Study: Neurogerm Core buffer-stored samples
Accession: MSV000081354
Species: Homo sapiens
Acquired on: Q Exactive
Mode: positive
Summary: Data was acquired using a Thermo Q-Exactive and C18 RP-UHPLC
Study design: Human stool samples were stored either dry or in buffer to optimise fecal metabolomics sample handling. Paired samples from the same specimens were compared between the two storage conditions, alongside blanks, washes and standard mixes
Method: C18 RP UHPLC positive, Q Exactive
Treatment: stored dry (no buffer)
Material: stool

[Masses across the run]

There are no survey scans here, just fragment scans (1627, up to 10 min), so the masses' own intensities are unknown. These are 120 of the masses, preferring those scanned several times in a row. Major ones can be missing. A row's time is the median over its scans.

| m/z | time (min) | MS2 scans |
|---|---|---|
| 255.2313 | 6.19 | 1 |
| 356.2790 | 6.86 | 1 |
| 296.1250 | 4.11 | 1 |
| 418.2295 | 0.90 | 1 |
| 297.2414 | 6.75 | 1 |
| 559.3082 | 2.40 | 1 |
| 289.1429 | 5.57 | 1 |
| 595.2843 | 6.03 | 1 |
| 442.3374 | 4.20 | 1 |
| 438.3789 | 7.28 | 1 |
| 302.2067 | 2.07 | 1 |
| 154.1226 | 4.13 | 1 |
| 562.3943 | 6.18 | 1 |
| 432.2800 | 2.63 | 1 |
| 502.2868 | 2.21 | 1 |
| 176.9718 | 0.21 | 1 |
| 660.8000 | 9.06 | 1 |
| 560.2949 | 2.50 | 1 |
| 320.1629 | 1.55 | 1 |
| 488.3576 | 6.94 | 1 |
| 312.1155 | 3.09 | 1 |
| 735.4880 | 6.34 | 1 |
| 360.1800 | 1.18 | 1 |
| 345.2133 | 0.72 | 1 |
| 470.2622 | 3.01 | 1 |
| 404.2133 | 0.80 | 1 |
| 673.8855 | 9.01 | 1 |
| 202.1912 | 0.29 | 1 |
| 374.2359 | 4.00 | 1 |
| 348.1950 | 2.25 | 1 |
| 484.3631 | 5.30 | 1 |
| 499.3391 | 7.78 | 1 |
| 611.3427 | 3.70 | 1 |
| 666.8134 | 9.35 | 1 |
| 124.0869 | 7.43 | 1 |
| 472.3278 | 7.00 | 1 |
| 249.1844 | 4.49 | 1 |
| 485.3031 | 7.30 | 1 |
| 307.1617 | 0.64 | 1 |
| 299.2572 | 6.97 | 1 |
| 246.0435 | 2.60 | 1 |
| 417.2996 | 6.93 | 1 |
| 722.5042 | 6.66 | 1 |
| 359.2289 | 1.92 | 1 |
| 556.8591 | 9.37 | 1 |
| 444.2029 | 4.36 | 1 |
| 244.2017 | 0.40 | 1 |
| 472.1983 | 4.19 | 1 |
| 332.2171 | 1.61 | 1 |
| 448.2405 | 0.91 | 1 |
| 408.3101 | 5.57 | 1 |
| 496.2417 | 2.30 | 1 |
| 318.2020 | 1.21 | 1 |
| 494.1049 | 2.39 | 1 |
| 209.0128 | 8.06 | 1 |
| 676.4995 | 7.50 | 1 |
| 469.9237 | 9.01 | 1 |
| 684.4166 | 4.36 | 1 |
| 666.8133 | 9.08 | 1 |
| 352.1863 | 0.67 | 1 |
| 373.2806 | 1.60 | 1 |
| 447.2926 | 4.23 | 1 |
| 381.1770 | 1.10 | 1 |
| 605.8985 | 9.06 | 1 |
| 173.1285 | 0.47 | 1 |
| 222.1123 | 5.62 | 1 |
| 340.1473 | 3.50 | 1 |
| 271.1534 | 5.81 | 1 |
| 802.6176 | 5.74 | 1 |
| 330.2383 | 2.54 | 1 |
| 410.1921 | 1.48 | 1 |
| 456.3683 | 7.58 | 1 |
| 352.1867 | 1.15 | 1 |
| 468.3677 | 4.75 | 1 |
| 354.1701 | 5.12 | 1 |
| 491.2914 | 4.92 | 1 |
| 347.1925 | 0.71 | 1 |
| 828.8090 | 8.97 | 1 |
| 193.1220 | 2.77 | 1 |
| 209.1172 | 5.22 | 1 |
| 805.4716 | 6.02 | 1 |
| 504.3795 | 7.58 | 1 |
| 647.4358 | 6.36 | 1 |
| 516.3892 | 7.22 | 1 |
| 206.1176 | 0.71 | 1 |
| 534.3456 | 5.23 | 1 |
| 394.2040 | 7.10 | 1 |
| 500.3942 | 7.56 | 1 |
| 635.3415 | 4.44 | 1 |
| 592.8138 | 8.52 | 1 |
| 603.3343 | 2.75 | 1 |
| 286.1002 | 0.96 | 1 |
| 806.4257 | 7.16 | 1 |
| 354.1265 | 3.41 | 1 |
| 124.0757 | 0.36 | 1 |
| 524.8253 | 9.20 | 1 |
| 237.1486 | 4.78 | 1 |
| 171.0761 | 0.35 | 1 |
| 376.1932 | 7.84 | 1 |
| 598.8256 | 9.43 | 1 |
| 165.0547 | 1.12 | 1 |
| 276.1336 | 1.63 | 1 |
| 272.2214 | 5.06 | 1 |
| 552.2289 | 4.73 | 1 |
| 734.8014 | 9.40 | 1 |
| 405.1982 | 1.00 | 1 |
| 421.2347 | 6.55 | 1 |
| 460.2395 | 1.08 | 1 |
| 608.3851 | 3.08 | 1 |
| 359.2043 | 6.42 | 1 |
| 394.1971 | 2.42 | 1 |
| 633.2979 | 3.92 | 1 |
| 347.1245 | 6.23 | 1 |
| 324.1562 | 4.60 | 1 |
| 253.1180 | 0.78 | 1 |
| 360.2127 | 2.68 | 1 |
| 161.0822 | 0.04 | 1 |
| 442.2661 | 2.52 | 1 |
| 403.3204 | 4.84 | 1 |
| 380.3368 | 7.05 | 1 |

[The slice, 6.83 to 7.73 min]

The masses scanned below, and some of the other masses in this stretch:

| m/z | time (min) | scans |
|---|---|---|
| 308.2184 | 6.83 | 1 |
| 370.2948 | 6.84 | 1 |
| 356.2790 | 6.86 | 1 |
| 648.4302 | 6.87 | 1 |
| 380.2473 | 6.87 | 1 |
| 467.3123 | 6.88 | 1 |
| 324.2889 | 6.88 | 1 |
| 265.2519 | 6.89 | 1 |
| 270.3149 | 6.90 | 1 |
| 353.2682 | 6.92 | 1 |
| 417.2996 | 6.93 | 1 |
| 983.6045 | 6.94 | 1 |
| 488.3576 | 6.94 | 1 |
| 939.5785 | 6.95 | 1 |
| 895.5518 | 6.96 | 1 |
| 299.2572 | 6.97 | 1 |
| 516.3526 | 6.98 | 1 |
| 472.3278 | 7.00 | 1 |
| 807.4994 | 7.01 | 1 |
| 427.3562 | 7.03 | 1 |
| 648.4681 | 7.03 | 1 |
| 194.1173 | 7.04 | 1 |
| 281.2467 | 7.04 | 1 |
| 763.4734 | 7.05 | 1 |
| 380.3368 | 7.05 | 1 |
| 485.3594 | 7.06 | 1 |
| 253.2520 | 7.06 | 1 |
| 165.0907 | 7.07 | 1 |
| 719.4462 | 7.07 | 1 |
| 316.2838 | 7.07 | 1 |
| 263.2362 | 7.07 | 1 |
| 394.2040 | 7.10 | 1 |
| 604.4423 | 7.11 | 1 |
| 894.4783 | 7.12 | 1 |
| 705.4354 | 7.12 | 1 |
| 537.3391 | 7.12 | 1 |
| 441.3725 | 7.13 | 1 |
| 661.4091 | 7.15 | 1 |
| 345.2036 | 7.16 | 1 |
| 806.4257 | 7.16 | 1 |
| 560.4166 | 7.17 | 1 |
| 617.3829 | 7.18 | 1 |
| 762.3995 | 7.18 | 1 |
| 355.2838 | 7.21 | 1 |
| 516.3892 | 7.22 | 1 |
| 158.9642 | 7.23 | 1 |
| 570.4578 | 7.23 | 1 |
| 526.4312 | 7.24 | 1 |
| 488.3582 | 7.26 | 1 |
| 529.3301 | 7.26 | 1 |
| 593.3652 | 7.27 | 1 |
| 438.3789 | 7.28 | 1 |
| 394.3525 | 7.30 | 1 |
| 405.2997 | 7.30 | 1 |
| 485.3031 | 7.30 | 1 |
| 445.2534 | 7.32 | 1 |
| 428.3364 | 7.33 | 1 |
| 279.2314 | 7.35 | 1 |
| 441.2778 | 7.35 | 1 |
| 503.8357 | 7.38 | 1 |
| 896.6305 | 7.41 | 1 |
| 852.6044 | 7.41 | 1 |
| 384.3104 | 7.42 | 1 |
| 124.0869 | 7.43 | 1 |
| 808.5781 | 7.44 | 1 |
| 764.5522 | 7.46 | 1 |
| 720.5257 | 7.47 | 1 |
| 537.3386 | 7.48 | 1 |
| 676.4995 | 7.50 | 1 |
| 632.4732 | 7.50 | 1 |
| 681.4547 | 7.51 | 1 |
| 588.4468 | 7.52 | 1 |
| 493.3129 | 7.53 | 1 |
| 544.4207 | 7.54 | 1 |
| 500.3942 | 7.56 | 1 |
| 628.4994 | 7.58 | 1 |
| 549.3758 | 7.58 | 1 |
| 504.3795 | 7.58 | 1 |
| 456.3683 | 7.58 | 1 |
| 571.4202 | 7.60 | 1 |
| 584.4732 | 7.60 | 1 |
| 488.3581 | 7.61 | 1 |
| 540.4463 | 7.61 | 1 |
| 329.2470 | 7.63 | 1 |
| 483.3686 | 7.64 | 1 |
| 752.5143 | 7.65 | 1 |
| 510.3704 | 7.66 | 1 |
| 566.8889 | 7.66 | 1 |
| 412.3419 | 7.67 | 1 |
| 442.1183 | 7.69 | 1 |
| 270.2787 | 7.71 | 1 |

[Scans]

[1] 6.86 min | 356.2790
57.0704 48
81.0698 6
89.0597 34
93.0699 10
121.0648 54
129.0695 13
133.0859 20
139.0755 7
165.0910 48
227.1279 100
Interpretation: Ion formula C20H38NO4+; adduct and structure open. Confidence 1.00.
Peaks:
- 57.0704 C4H9+
- 81.0698 C6H9+
- 93.0699 C7H9+
- 121.0648 C8H9O+
- 129.0695 C10H9+
- 139.0755 C8H11O2+
- 165.0910 C10H13O2+
- 227.1279 C12H19O4+

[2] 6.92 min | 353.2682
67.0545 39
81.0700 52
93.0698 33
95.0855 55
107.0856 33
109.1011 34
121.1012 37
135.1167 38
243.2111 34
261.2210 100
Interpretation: Lipid MG 18:3 (C21H36O4, [M+H]+); chains and positions are not fixed. Confidence 0.93.
Peaks:
- 67.0545 C5H7+
- 81.0700 C6H9+
- 93.0698 C7H9+
- 95.0855 C7H11+
- 107.0856 C8H11+
- 109.1011 C8H13+
- 121.1012 C9H13+
- 135.1167 C10H15+
- 243.2111 C18H27+
- 261.2210 C18H29O+ loss of C3H8O3

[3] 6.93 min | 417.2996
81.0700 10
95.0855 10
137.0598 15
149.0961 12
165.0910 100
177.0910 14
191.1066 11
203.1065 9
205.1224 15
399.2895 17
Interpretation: Ion formula C26H41O4+; adduct and structure open. Confidence 1.00.
Peaks:
- 81.0700 C6H9+
- 95.0855 C7H11+
- 137.0598 C8H9O2+
- 149.0961 C10H13O+
- 165.0910 C10H13O2+
- 177.0910 C11H13O2+
- 191.1066 C12H15O2+
- 203.1065 C13H15O2+
- 205.1224 C13H17O2+
- 399.2895 C26H39O3+ loss of H2O

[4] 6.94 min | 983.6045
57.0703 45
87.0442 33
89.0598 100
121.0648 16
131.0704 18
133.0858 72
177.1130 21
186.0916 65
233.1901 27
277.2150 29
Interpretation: Fragments with one fitting formula: 133.0858 C6H13O3+, 131.0704 C6H11O3+, 121.0648 C8H9O+, 89.0598 C4H9O2+, 87.0442 C4H7O2+, 57.0703 C4H9+. Possible markers: 133.0858 (polyethylene glycol unit), 89.0598 (polyethylene glycol unit).

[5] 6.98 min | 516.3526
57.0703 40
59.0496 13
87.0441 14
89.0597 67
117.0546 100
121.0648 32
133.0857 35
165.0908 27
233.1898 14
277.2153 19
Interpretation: Likely formula C27H46O8 ([M+NH4]+, ion C27H50NO8+). Confidence 0.94.
Peaks:
- 57.0703 C4H9+
- 59.0496 C3H7O+
- 87.0441 C4H7O2+
- 117.0546 C5H9O3+
- 121.0648 C8H9O+
- 165.0908 C10H13O2+
- 233.1898 C16H25O+
- 277.2153 C18H29O2+
Candidates for C27H46O8 [M+NH4]+, with the chance of each:
- COC(=O)COCCOCCOCCOCCOCCOc1ccc(C(C)(C)CC(C)(C)C)cc1 (in silico) (0.23)
- other (0.77)

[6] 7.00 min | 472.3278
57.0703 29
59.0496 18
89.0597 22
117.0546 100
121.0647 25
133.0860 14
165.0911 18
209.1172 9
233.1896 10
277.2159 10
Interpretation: Likely formula C25H42O7 ([M+NH4]+, ion C25H46NO7+). Confidence 0.94.
Peaks:
- 57.0703 C4H9+
- 59.0496 C3H7O+
- 117.0546 C5H9O3+
- 121.0647 C8H9O+
- 165.0911 C10H13O2+
- 209.1172 C12H17O3+
- 233.1896 C16H25O+
- 277.2159 C18H29O2+
Candidates for C25H42O7 [M+NH4]+, with the chance of each:
- COC(=O)COCCOCCOCCOCCOc1ccc(C(C)(C)CC(C)(C)C)cc1 (in silico) (0.21)
- CCCCCCCCc1ccc(OCCOCCOCCOCCOCC(=O)OC)cc1 (0.04)
- other (0.75)

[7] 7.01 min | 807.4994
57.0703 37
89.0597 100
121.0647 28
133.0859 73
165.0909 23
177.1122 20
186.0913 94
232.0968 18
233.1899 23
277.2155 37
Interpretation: Fragments with one fitting formula: 133.0859 C6H13O3+, 121.0647 C8H9O+, 89.0597 C4H9O2+, 57.0703 C4H9+. Possible markers: 133.0859 (polyethylene glycol unit), 89.0597 (polyethylene glycol unit).

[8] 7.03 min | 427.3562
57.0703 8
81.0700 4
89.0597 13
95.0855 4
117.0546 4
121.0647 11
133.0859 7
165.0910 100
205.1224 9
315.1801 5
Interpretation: Likely formula C29H46O2 ([M+H]+, ion C29H47O2+). Confidence 0.77. Likely class: Prenol lipids.
Peaks:
- 57.0703 C4H9+
- 95.0855 C7H11+
- 121.0647 C8H9O+
- 165.0910 C10H13O2+
- 205.1224 C13H17O2+

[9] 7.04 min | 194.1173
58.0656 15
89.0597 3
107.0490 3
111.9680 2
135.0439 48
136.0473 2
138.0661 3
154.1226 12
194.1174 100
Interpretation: [M]+ of C11H16NO2; best candidate, uncertain: (4-carboxyphenyl)methyl-trimethylazanium, C[N+](C)(C)Cc1ccc(C(=O)O)cc1. Confidence 0.56.
Peaks:
- 58.0656 C3H8N+
- 107.0490 C7H7O+ loss of C4H9NO
- 135.0439 C8H7O2+ loss of C3H9N
- 194.1174 precursor
Candidates for C11H16NO2 [M]+, with the chance of each:
- (4-carboxyphenyl)methyl-trimethylazanium, C[N+](C)(C)Cc1ccc(C(=O)O)cc1 (0.56)
- (3-carboxyphenyl)methyl-trimethylazanium, C[N+](C)(C)Cc1cccc(C(=O)O)c1 (0.06)
- other (0.38)

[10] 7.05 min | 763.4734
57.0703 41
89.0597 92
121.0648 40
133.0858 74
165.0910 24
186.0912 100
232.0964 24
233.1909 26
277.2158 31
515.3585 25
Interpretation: Fragments with one fitting formula: 133.0858 C6H13O3+, 121.0648 C8H9O+, 89.0597 C4H9O2+, 57.0703 C4H9+. Possible markers: 133.0858 (polyethylene glycol unit), 89.0597 (polyethylene glycol unit).

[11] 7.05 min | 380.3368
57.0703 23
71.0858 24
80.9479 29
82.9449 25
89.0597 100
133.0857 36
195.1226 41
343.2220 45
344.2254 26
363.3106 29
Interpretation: [M+NH4]+ of C20H42O5; a weak lead is 3,6,9,12-Tetraoxatetracosan-1-ol, CCCCCCCCCCCCOCCOCCOCCOCCO or something close to it. Confidence 0.59.
Peaks:
- 57.0703 C4H9+
- 71.0858 C5H11+
- 195.1226 C8H19O5+
- 363.3106 C20H43O5+ loss of NH3

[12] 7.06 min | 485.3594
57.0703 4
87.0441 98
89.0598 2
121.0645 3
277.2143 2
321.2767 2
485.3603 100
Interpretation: Best ion formula, uncertain: C26H49N2O6+. Another ion of the same compound would help confirm this. Confidence 0.56.
Peaks:
- 57.0703 C4H9+
- 87.0441 C4H7O2+
- 485.3603 precursor

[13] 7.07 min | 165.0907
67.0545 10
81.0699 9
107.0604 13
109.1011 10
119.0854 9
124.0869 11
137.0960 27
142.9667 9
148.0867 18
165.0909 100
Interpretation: Ion formula C10H13O2+; adduct and structure open. May be an in-source fragment. Confidence 0.99.
Peaks:
- 67.0545 C5H7+ loss of C5H6O2
- 81.0699 C6H9+ loss of C4H4O2
- 109.1011 C8H13+ loss of C2O2
- 119.0854 C9H11+ loss of CH2O2
- 137.0960 C9H13O+ loss of CO
- 165.0909 precursor

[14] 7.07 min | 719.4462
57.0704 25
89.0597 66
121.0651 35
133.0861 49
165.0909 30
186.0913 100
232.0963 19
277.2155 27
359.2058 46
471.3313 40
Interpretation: Ranked ion formulas (unconfirmed): C39H63N2O10+ 0.21. Fragments with one fitting formula: 133.0861 C6H13O3+, 121.0651 C8H9O+, 89.0597 C4H9O2+, 57.0704 C4H9+. Possible markers: 133.0861 (polyethylene glycol unit), 89.0597 (polyethylene glycol unit).

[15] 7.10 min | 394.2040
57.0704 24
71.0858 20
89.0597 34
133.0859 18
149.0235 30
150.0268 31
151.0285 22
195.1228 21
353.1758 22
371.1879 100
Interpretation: Fragments with one fitting formula: 133.0859 C6H13O3+, 89.0597 C4H9O2+, 71.0858 C5H11+, 57.0704 C4H9+. Possible markers: 133.0859 (polyethylene glycol unit), 89.0597 (polyethylene glycol unit).

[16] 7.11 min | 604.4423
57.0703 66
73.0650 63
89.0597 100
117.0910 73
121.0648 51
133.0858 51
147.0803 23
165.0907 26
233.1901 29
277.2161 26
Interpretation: Likely formula C32H58O9 ([M+NH4]+, ion C32H62NO9+). This scan alone may not settle the call. Confidence 0.83.
Peaks:
- 57.0703 C4H9+
- 73.0650 C4H9O+
- 117.0910 C6H13O2+
- 121.0648 C8H9O+
- 147.0803 C10H11O+
- 165.0907 C10H13O2+
- 233.1901 C16H25O+
- 277.2161 C18H29O2+
Candidates for C32H58O9 [M+NH4]+, with the chance of each:
- CCCCCCCCCCc1ccc(OCCOCCOCCOCCOCCOCCOCCOCCO)cc1 (in silico) (0.12)
- other (0.88)

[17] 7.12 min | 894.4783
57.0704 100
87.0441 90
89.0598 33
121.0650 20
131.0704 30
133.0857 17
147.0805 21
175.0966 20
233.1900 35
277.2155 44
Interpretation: Fragments with one fitting formula: 133.0857 C6H13O3+, 131.0704 C6H11O3+, 121.0650 C8H9O+, 89.0598 C4H9O2+, 87.0441 C4H7O2+, 57.0704 C4H9+. Possible markers: 133.0857 (polyethylene glycol unit), 89.0598 (polyethylene glycol unit).

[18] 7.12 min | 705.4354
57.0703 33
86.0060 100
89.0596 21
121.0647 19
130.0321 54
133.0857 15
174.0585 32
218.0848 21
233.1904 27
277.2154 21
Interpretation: Fragments with one fitting formula: 133.0857 C6H13O3+, 121.0647 C8H9O+, 89.0596 C4H9O2+, 57.0703 C4H9+. Possible markers: 133.0857 (polyethylene glycol unit), 89.0596 (polyethylene glycol unit).

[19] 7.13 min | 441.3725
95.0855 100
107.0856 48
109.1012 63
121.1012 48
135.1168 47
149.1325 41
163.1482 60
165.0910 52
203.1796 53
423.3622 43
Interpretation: Ion formula C30H49O2+; adduct and structure open. Confidence 1.00. Likely class: Prenol lipids.
Peaks:
- 95.0855 C7H11+
- 107.0856 C8H11+
- 109.1012 C8H13+
- 121.1012 C9H13+
- 135.1168 C10H15+
- 149.1325 C11H17+
- 163.1482 C12H19+
- 165.0910 C10H13O2+
- 203.1796 C15H23+
- 423.3622 C30H47O+ loss of H2O

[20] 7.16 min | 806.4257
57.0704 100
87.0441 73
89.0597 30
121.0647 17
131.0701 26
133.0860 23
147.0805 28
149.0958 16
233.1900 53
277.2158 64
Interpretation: Fragments with one fitting formula: 133.0860 C6H13O3+, 131.0701 C6H11O3+, 121.0647 C8H9O+, 89.0597 C4H9O2+, 87.0441 C4H7O2+, 57.0704 C4H9+. Possible markers: 133.0860 (polyethylene glycol unit), 89.0597 (polyethylene glycol unit).

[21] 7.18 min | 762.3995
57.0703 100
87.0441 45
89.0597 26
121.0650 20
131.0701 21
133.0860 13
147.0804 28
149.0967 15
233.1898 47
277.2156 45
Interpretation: Fragments with one fitting formula: 149.0967 C10H13O+, 133.0860 C6H13O3+, 131.0701 C6H11O3+, 121.0650 C8H9O+, 89.0597 C4H9O2+, 87.0441 C4H7O2+, 57.0703 C4H9+. Possible markers: 89.0597 (polyethylene glycol unit).

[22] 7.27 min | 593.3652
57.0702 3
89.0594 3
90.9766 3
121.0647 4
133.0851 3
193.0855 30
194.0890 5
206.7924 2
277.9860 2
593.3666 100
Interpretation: Fragments with one fitting formula: 121.0647 C8H9O+, 89.0594 C4H9O2+, 57.0702 C4H9+.

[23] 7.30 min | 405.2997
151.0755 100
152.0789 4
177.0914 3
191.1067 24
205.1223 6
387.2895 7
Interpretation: Ion formula C25H41O4+; adduct and structure open. Confidence 1.00. Likely class: Prenol lipids.
Peaks:
- 151.0755 C9H11O2+
- 191.1067 C12H15O2+
- 205.1223 C13H17O2+
- 387.2895 C25H39O3+ loss of H2O

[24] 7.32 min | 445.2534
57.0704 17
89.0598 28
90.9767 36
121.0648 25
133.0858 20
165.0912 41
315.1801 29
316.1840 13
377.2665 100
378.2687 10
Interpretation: Fragments with one fitting formula: 133.0858 C6H13O3+, 121.0648 C8H9O+, 89.0598 C4H9O2+, 57.0704 C4H9+. Possible markers: 133.0858 (polyethylene glycol unit), 89.0598 (polyethylene glycol unit).

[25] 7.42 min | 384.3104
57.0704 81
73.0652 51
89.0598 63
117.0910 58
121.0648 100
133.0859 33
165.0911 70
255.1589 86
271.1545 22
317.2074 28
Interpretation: Likely formula C22H38O4 ([M+NH4]+, ion C22H42NO4+). Confidence 0.99.
Peaks:
- 57.0704 C4H9+
- 73.0652 C4H9O+
- 117.0910 C6H13O2+
- 121.0648 C8H9O+
- 165.0911 C10H13O2+
- 255.1589 C14H23O4+
Candidates for C22H38O4 [M+NH4]+, with the chance of each:
- CCOCCOCCOCCOc1ccc(C(C)(C)CC(C)(C)C)cc1 (in silico) (0.21)
- other (0.79)

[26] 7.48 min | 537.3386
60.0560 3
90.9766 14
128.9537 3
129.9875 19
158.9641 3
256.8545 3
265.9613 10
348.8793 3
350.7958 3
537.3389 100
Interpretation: Ion formula C28H50NaO8+; adduct and structure open. Another ion of the same compound would help confirm this.

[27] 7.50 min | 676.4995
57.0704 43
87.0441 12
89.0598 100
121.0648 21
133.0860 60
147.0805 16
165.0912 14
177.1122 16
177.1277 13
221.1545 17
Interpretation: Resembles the [M+NH4]+ spectrum of Nonoxynol-9 (CCCCCCCCCc1ccc(OCCOCCOCCOCCOCCOCCOCCOCCOCCO)cc1, m/z 634.4525); the precursor differs by +C3H6. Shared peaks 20, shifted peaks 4. That gives C36H66O10 ([M+NH4]+). The link is tentative.
Peaks:
- 57.0704 C4H9+
- 87.0441 C4H7O2+
- 121.0648 C8H9O+
- 147.0805 C10H11O+
- 165.0912 C10H13O2+
- 177.1277 C12H17O+

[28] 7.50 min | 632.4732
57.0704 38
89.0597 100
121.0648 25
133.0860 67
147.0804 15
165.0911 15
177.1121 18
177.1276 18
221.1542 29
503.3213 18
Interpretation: Likely formula C34H62O9 ([M+NH4]+, ion C34H66NO9+). Confidence 1.00. Likely class: Benzene and substituted derivatives.
Peaks:
- 57.0704 C4H9+
- 121.0648 C8H9O+
- 147.0804 C10H11O+
- 165.0911 C10H13O2+
- 177.1276 C12H17O+
- 221.1542 C14H21O2+
- 503.3213 C26H47O9+

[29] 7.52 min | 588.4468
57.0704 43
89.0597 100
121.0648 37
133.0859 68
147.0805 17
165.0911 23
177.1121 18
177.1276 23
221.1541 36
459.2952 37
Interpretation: Likely formula C32H58O8 ([M+NH4]+, ion C32H62NO8+). Confidence 1.00.
Peaks:
- 57.0704 C4H9+
- 121.0648 C8H9O+
- 147.0805 C10H11O+
- 165.0911 C10H13O2+
- 177.1276 C12H17O+
- 221.1541 C14H21O2+
- 459.2952 C24H43O8+

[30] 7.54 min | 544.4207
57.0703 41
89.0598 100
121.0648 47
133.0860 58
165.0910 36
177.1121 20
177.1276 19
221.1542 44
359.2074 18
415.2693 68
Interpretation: Likely formula C30H54O7 ([M+NH4]+, ion C30H58NO7+). Confidence 0.99.
Peaks:
- 57.0703 C4H9+
- 121.0648 C8H9O+
- 165.0910 C10H13O2+
- 177.1276 C12H17O+
- 221.1542 C14H21O2+
- 359.2074 C18H31O7+
- 415.2693 C22H39O7+

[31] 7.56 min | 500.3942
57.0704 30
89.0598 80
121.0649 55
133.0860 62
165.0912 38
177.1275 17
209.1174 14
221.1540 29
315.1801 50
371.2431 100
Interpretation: Likely formula C28H50O6 ([M+NH4]+, ion C28H54NO6+). Confidence 0.99.
Peaks:
- 57.0704 C4H9+
- 121.0649 C8H9O+
- 165.0912 C10H13O2+
- 177.1275 C12H17O+
- 209.1174 C12H17O3+
- 221.1540 C14H21O2+
- 315.1801 C16H27O6+
- 371.2431 C20H35O6+

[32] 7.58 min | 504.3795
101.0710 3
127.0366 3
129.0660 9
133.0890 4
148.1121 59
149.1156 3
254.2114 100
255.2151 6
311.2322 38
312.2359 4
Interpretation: Ranked ion formulas (unconfirmed): C29H50N3O4+ 0.33. Fragments with one fitting formula: 148.1121 C10H14N+, 129.0660 C5H9N2O2+.

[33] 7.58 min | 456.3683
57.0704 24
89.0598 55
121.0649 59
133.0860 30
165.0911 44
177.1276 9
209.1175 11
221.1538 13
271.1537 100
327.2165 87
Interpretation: Likely formula C26H46O5 ([M+NH4]+, ion C26H50NO5+). Confidence 0.98.
Peaks:
- 57.0704 C4H9+
- 121.0649 C8H9O+
- 165.0911 C10H13O2+
- 177.1276 C12H17O+
- 209.1175 C12H17O3+
- 221.1538 C14H21O2+
- 271.1537 C14H23O5+
- 327.2165 C18H31O5+

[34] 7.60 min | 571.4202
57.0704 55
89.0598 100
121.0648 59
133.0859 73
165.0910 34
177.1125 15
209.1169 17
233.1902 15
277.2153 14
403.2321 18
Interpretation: Comes out with scan 29, and together they fit one molecule, C32H58O8, as [M+NH4]+ there and [M+H]+ here. So this ion is probably C32H59O8+.
Peaks:
- 57.0704 C4H9+
- 121.0648 C8H9O+
- 165.0910 C10H13O2+
- 209.1169 C12H17O3+
- 233.1902 C16H25O+
- 277.2153 C18H29O2+
- 403.2321 C20H35O8+

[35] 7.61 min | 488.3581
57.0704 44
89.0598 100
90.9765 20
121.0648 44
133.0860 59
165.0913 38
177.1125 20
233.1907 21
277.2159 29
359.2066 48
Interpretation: Likely CC(C)(C)CC(C)(C)c1ccc(OCCOCCOCCOCCOCCOCCO)cc1 (C26H46O7, [M+NH4]+). Confidence 0.77.
Peaks:
- 57.0704 C4H9+ from *C(C)(C)C
- 121.0648 C8H9O+
- 165.0913 C10H13O2+
- 233.1907 C16H25O+ from *CCOc1ccc(C(C)(C)CC(C)(C)C)cc1
- 359.2066 C18H31O7+ from *c1ccc(OCCOCCOCCOCCOCCOCCO)cc1
Candidates for C26H46O7 [M+NH4]+, with the chance of each:
- CC(C)(C)CC(C)(C)c1ccc(OCCOCCOCCOCCOCCOCCO)cc1 (0.77)
- other (0.23)

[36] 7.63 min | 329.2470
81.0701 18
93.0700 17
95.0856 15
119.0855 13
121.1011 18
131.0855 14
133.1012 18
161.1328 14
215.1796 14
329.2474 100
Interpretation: Ion formula C22H33O2+; adduct and structure open. Confidence 1.00.
Peaks:
- 81.0701 C6H9+
- 93.0700 C7H9+
- 95.0856 C7H11+
- 119.0855 C9H11+
- 121.1011 C9H13+
- 131.0855 C10H11+
- 133.1012 C10H13+
- 161.1328 C12H17+
- 215.1796 C16H23+
- 329.2474 precursor

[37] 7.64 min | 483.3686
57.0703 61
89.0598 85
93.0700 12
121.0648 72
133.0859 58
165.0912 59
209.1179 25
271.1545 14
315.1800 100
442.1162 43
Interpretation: Comes out with scan 31, and the two masses fit one molecule, C28H50O6, as [M+NH4]+ there and [M+H]+ here. That would make the ion C28H51O6+.
Peaks:
- 57.0703 C4H9+
- 93.0700 C7H9+
- 121.0648 C8H9O+
- 165.0912 C10H13O2+
- 209.1179 C12H17O3+
- 271.1545 C14H23O5+
- 315.1800 C16H27O6+

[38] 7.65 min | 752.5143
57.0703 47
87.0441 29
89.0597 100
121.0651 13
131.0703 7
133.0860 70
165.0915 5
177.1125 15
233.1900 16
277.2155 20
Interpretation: Likely CC(C)(C)CC(C)(C)c1ccc(OCCOCCOCCOCCOCCOCCOCCOCCOCCOCCOCCOCCO)cc1 (C38H70O13, [M+NH4]+). Confidence 0.75.
Peaks:
- 57.0703 C4H9+ from *C(C)(C)C
- 87.0441 C4H7O2+
- 89.0597 C4H9O2+ from *CCOCCO
- 121.0651 C8H9O+
- 131.0703 C6H11O3+
- 133.0860 C6H13O3+ from *CCOCCOCCO
- 165.0915 C10H13O2+
- 177.1125 C8H17O4+ from *CCOCCOCCOCCO
- 233.1900 C16H25O+ from *CCOc1ccc(C(C)(C)CC(C)(C)C)cc1
- 277.2155 C18H29O2+ from *CCOCCOc1ccc(C(C)(C)CC(C)(C)C)cc1
Candidates for C38H70O13 [M+NH4]+, with the chance of each:
- CC(C)(C)CC(C)(C)c1ccc(OCCOCCOCCOCCOCCOCCOCCOCCOCCOCCOCCOCCO)cc1 (0.75)
- CCCCCCCCc1ccc(OCCOCCOCCOCCOCCOCCOCCOCCOCCOCCOCCOCCO)cc1 (0.04)
- other (0.21)

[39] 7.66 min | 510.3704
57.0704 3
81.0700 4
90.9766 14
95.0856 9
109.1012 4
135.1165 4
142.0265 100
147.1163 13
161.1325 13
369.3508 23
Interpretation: C29H52NO4P, [M+H]+: CC(C)CCCC(C)C1CCC2C3CC=C4CC(OP(=O)(O)OCCN)CCC4(C)C3CCC12C or an isomer (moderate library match).
Peaks:
- 81.0700 C6H9+
- 95.0856 C7H11+
- 109.1012 C8H13+
- 135.1165 C10H15+
- 142.0265 C2H9NO4P+
- 147.1163 C11H15+
- 161.1325 C12H17+
- 369.3508 C27H45+

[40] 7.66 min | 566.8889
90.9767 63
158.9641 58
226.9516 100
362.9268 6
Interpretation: Reads as salt cluster ion. Confidence 0.80.

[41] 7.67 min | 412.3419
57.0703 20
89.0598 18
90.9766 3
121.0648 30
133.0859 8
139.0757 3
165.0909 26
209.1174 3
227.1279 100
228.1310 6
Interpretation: Ion formula C24H46NO4+; adduct and structure open. Confidence 1.00.
Peaks:
- 57.0703 C4H9+
- 121.0648 C8H9O+
- 165.0909 C10H13O2+
- 227.1279 C12H19O4+

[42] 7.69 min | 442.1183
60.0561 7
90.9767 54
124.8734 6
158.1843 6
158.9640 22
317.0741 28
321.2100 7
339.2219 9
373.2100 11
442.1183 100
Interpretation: Ion formula C20H19F2N3NaO5+; adduct and structure open.

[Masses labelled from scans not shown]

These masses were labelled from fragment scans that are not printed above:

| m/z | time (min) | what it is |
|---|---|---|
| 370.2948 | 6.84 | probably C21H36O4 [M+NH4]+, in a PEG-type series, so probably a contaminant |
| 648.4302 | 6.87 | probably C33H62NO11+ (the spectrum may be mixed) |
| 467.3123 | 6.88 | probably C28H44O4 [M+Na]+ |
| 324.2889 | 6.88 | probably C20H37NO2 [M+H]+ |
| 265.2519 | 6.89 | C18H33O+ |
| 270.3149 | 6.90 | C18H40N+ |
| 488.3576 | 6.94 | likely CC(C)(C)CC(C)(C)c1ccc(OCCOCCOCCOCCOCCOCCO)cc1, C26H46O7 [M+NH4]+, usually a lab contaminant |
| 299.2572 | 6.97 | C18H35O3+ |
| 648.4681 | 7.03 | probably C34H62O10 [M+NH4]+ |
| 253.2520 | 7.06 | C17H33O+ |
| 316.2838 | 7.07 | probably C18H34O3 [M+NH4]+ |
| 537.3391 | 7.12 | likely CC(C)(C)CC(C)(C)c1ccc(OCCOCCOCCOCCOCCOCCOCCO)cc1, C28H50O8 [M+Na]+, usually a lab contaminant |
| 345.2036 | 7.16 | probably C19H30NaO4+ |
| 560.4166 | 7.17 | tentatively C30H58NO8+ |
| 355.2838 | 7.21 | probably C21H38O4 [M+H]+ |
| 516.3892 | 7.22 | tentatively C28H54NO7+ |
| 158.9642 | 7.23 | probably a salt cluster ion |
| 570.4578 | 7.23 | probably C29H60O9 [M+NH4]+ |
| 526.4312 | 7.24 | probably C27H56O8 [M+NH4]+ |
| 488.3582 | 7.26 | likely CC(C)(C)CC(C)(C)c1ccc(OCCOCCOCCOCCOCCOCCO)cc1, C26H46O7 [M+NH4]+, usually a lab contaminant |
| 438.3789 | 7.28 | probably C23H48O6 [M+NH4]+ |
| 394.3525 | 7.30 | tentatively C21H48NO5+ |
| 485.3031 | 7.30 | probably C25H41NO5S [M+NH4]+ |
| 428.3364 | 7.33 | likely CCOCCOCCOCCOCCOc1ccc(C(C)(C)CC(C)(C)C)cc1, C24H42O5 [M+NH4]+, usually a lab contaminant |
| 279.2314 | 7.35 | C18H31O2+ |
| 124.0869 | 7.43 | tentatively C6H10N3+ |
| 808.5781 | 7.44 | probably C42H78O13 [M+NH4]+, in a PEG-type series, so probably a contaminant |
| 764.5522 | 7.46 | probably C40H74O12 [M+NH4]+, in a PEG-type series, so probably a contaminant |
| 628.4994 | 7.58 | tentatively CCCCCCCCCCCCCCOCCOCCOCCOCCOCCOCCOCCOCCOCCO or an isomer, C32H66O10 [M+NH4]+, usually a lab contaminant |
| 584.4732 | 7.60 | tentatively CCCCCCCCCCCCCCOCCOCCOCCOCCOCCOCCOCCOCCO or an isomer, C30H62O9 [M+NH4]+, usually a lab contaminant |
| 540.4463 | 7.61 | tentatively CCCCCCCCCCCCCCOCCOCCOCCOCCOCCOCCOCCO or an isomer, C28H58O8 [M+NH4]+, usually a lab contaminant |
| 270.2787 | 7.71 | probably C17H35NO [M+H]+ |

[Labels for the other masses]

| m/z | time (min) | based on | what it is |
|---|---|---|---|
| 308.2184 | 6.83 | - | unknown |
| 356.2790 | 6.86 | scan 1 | C20H38NO4+ |
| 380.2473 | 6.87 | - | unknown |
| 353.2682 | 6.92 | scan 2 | MG 18:3, C21H36O4 [M+H]+ |
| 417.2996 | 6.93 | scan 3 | C26H41O4+ |
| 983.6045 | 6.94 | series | probably a PEG-type polymer or detergent, in a series with steps of C2H4O |
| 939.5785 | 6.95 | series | probably a PEG-type polymer or detergent, in a series with steps of C2H4O |
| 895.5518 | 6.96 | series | probably a PEG-type polymer or detergent, in a series with steps of C2H4O |
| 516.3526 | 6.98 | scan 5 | probably C27H46O8 [M+NH4]+ |
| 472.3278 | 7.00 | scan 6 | probably C25H42O7 [M+NH4]+ |
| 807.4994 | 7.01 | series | probably a PEG-type polymer or detergent, in a series with steps of C2H4O |
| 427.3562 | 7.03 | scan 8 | probably C29H46O2 [M+H]+ |
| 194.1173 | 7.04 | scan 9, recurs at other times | tentatively (4-carboxyphenyl)methyl-trimethylazanium, C11H16NO2 [M]+, usually a lab contaminant (perhaps background, or a peak's tail) |
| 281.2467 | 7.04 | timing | probably [M+H-H2O]+ of the molecule that gives 316.2838 (C18H34O3) |
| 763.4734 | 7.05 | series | probably a PEG-type polymer or detergent, in a series with steps of C2H4O |
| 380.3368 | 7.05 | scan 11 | tentatively 3,6,9,12-Tetraoxatetracosan-1-ol or an isomer, C20H42O5 [M+NH4]+, usually a lab contaminant |
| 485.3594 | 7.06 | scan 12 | tentatively C26H49N2O6+ |
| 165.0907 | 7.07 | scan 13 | C10H13O2+ |
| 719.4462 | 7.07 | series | probably a PEG-type polymer or detergent, in a series with steps of C2H4O |
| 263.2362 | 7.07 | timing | probably [M+H-2H2O]+ of the molecule that gives 316.2838 (C18H34O3) |
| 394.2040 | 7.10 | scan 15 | unknown |
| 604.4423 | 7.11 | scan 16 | probably C32H58O9 [M+NH4]+ |
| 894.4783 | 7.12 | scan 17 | unknown |
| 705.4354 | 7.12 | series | probably a PEG-type polymer or detergent, in a series with steps of C2H4O |
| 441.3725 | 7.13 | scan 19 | C30H49O2+ |
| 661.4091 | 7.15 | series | probably a PEG-type polymer or detergent, in a series with steps of C2H4O |
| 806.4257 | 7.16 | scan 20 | unknown |
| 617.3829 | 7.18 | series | probably a PEG-type polymer or detergent, in a series with steps of C2H4O |
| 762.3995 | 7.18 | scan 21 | unknown |
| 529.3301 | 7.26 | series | probably a PEG-type polymer or detergent, in a series with steps of C2H4O |
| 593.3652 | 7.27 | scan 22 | unknown |
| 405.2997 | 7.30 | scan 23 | C25H41O4+ |
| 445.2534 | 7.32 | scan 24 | unknown |
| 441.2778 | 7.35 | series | probably a PEG-type polymer or detergent, in a series with steps of C2H4O |
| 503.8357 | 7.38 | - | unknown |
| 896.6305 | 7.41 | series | probably a PEG-type polymer or detergent, in a series with steps of C2H4O |
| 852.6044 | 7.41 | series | probably a PEG-type polymer or detergent, in a series with steps of C2H4O |
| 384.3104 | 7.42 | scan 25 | probably C22H38O4 [M+NH4]+ |
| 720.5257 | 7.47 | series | probably a PEG-type polymer or detergent, in a series with steps of C2H4O |
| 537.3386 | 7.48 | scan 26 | probably C28H50NaO8+ |
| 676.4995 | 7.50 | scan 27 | probably C36H66O10 [M+NH4]+, in a PEG-type series, so probably a contaminant |
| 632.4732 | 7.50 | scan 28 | probably C34H62O9 [M+NH4]+, in a PEG-type series, so probably a contaminant |
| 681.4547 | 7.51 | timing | probably [M+Na]+ of the molecule that gives 676.4995 (C36H66O10), in a PEG-type series, so probably a contaminant |
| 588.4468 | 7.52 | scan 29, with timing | probably [M+NH4]+ of the molecule that gives 571.4202 (C32H58O8) |
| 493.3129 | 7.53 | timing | probably [M+Na]+ of the molecule that gives 488.3581 (C26H46O7), usually a lab contaminant |
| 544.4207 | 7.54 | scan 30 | probably C30H54O7 [M+NH4]+, in a PEG-type series, so probably a contaminant |
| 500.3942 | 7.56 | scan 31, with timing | probably [M+NH4]+ of the molecule that gives 483.3686 (C28H50O6) |
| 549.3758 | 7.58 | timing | probably [M+Na]+ of the molecule that gives 544.4207 (C30H54O7), in a PEG-type series, so probably a contaminant |
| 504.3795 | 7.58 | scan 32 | unknown |
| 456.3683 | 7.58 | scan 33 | probably C26H46O5 [M+NH4]+, in a PEG-type series, so probably a contaminant |
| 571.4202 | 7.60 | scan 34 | probably C32H58O8 [M+H]+ |
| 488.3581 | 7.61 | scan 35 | likely CC(C)(C)CC(C)(C)c1ccc(OCCOCCOCCOCCOCCOCCO)cc1, C26H46O7 [M+NH4]+, usually a lab contaminant |
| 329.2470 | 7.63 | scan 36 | C22H33O2+ |
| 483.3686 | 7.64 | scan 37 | probably C28H50O6 [M+H]+ |
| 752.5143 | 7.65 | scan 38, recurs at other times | likely CC(C)(C)CC(C)(C)c1ccc(OCCOCCOCCOCCOCCOCCOCCOCCOCCOCCOCCOCCO)cc1, C38H70O13 [M+NH4]+, usually a lab contaminant (perhaps background, or a peak's tail) |
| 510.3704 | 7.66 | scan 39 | tentatively CC(C)CCCC(C)C1CCC2C3CC=C4CC(OP(=O)(O)OCCN)CCC4(C)C3CCC12C or an isomer, C29H52NO4P [M+H]+ |
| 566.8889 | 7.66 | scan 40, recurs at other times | probably a salt cluster ion (perhaps background, or a peak's tail) |
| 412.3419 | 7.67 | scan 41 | C24H46NO4+, in a PEG-type series, so probably a contaminant |
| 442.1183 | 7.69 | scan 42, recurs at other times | probably C20H19F2N3NaO5+ (perhaps background, or a peak's tail) |

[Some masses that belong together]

- At 7.07 min, 3 masses probably come from one molecule, C18H34O3: 316.2838 [M+NH4]+, 281.2467 [M+H-H2O]+ and 263.2362 [M+H-2H2O]+.
- At 7.50 min, 2 masses probably come from one molecule, C36H66O10, in a PEG-type series, so probably a contaminant: 676.4995 [M+NH4]+ and 681.4547 [M+Na]+.
- At 7.54 min, 2 masses probably come from one molecule, C30H54O7, in a PEG-type series, so probably a contaminant: 544.4207 [M+NH4]+ and 549.3758 [M+Na]+.
- At 7.60 min, 2 masses probably come from one molecule, C32H58O8: 571.4202 [M+H]+ and 588.4468 [M+NH4]+.
- At 7.61 min, 2 masses probably come from one molecule, likely CC(C)(C)CC(C)(C)c1ccc(OCCOCCOCCOCCOCCOCCO)cc1 (C26H46O7), usually a lab contaminant: 488.3581 [M+NH4]+ and 493.3129 [M+Na]+.
- At 7.64 min, 2 masses probably come from one molecule, C28H50O6: 483.3686 [M+H]+ and 500.3942 [M+NH4]+.